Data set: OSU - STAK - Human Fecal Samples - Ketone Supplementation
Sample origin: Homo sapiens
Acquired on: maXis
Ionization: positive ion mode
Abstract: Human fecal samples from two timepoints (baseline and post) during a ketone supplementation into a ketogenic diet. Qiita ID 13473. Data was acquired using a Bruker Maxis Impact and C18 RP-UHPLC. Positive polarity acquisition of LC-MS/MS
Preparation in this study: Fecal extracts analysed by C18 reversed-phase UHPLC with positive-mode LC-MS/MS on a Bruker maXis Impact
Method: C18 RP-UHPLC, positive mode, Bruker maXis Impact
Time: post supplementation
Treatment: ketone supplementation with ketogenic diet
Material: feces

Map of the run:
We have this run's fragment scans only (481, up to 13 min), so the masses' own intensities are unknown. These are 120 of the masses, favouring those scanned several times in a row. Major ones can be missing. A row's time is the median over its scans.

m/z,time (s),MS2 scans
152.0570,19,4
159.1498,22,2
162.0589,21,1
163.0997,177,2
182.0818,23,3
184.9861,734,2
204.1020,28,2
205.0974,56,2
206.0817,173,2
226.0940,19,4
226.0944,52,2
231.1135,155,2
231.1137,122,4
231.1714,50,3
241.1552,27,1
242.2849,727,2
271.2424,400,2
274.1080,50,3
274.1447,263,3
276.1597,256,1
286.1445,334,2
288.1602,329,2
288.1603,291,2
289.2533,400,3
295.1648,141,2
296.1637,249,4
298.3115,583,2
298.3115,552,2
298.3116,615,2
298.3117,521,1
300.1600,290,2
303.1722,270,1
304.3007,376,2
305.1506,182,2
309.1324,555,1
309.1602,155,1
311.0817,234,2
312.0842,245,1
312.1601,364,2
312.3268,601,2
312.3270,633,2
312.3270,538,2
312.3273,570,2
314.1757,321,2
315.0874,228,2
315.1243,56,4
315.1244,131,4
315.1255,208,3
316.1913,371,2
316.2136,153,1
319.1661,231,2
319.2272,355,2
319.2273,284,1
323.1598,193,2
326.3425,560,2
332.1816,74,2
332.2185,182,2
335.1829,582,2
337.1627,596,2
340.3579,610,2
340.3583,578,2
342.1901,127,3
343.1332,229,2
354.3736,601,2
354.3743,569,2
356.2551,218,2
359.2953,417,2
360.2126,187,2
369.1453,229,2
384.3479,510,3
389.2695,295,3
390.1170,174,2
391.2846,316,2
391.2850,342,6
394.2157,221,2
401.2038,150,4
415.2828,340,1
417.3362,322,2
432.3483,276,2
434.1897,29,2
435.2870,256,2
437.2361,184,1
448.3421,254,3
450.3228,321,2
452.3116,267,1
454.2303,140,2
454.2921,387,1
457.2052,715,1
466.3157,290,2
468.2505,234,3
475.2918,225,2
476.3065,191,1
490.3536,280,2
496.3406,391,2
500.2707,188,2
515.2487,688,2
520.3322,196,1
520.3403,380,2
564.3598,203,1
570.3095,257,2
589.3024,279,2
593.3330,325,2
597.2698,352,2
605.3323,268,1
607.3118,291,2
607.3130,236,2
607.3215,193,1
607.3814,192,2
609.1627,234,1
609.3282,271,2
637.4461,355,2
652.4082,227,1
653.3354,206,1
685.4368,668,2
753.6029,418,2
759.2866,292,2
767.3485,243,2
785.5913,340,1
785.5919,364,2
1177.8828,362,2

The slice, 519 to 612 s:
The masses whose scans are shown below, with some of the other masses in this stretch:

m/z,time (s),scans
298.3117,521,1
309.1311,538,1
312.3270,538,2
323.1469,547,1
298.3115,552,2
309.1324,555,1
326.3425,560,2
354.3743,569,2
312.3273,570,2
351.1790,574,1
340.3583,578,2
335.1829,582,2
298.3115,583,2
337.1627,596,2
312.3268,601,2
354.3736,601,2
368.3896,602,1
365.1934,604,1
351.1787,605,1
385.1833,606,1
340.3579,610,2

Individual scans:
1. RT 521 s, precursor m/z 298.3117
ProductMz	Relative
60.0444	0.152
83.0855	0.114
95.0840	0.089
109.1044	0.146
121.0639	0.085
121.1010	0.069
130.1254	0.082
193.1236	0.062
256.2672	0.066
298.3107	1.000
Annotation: Tentative composition C19H40NO+.

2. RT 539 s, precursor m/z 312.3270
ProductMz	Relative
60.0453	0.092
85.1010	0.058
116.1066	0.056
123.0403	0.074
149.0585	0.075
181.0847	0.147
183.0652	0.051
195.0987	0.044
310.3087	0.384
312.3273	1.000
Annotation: Likely formula C20H41NO ([M+H]+, ion C20H42NO+).

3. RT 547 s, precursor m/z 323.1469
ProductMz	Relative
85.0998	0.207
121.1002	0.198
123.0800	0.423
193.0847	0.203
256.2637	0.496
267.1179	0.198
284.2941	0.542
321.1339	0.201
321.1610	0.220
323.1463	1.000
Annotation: Tentative composition C15H24NaO6+. A better scan would help confirm this.

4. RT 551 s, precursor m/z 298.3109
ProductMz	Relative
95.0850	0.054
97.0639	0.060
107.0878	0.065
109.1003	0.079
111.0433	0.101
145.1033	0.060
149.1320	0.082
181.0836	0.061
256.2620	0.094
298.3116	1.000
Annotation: Tentative composition C19H40NO+.

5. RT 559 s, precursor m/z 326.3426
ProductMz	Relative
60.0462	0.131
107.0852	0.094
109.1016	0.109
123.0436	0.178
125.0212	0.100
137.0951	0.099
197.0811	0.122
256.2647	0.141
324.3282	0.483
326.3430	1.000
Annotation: Tentative composition C21H44NO+.

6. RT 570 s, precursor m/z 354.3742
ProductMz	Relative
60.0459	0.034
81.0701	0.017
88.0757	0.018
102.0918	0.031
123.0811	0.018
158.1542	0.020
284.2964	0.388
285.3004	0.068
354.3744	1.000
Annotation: Likely formula C23H47NO ([M+H]+, ion C23H48NO+).
Peaks: 81.0701: C6H9+; 88.0757: C4H10NO+; 102.0918: C5H12NO+; 158.1542: C9H20NO+; 284.2964: C18H38NO+ (C5H10 lost); 354.3744: precursor

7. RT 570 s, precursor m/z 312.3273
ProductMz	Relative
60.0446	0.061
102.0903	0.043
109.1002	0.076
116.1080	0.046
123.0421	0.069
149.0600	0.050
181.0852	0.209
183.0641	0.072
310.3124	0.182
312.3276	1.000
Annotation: Likely formula C20H41NO ([M+H]+, ion C20H42NO+).

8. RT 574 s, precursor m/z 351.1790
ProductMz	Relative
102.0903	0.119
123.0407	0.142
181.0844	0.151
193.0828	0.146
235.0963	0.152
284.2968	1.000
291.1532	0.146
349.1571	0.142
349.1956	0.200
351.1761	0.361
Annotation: Tentative composition C17H28NaO6+. A better scan would help confirm this. Much of the strong signal is not assigned to this ion.

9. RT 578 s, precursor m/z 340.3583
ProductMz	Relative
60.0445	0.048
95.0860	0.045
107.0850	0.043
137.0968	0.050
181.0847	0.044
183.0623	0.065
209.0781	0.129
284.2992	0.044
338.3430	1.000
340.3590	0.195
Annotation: Composition C22H46NO+; not identified further.

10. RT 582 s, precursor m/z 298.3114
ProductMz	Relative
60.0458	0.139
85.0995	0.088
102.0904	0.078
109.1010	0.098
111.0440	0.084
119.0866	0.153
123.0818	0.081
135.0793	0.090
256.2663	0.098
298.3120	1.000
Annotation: Composition C19H40NO+; not identified further. A better scan would help confirm this.

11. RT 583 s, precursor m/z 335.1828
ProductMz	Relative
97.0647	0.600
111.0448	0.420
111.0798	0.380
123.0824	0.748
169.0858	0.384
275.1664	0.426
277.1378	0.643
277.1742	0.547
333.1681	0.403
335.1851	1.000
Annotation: Tentative composition C17H28NaO5+. A better scan would help confirm this.

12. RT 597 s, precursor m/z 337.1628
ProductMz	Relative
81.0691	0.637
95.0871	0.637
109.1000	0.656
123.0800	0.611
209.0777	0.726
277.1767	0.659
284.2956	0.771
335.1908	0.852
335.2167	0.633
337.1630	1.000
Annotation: Tentative composition C18H25O6+. This spectrum alone may not be enough to confirm it.

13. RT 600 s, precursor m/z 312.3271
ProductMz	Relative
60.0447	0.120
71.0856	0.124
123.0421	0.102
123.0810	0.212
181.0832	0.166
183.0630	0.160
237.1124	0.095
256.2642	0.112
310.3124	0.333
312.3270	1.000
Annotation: Tentative composition C20H42NO+.

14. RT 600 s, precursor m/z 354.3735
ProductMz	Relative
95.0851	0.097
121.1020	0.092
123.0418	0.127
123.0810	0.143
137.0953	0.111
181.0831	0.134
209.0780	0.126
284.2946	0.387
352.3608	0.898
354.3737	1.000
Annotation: Tentative composition C23H48NO+.

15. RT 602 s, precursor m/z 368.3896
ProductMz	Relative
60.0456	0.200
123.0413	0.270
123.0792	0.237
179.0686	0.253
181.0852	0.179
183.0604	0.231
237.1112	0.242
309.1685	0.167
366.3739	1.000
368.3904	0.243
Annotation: Unassigned.

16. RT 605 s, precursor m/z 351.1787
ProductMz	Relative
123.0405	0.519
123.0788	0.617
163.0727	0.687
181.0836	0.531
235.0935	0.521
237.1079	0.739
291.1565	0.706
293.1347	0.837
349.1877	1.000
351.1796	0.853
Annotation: Tentative composition C17H28NaO6+.
Peaks: 123.0788: C6H12NaO+; 163.0727: C8H12NaO2+; 181.0836: C8H14NaO3+; 235.0935: C11H16NaO4+; 291.1565: C15H24NaO4+ (C2H4O2 lost); 293.1347: C14H22NaO5+ (C3H6O lost); 351.1796: precursor
Structure candidates for C17H28O6 [M+Na]+, most likely first: CC(=O)OC1CC(C)C2C(O)OCC3(C)C(O)C(C)(C)C1C23O (0.15); none of these (0.85)

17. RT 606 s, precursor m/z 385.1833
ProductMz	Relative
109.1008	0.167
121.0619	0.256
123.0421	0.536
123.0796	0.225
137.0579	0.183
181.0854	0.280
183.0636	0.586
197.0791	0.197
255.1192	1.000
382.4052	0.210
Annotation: Small ions: 109.1008 C8H13+.

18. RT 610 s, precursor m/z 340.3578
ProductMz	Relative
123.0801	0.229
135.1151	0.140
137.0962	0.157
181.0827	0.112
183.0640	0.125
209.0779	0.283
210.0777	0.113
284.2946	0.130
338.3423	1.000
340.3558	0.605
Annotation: Tentative composition C22H46NO+.

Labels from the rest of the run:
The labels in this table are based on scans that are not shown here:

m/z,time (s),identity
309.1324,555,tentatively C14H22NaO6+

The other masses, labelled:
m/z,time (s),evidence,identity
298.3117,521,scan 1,tentatively C19H40NO+
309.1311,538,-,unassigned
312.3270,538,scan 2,probably C20H41NO [M+H]+
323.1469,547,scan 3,tentatively C15H24NaO6+
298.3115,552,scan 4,tentatively C19H40NO+
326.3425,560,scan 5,tentatively C21H44NO+
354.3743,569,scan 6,probably C23H47NO [M+H]+
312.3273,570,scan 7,probably C20H41NO [M+H]+
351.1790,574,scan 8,tentatively C17H28NaO6+ (the spectrum may be mixed)
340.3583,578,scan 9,probably C22H46NO+
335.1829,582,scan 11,tentatively C17H28NaO5+
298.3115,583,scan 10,probably C19H40NO+
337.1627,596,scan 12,tentatively C18H25O6+
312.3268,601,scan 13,tentatively C20H42NO+
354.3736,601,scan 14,tentatively C23H48NO+
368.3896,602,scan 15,unassigned
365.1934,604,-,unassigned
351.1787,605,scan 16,tentatively C17H28NaO6+
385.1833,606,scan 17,unassigned
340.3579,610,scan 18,tentatively C22H46NO+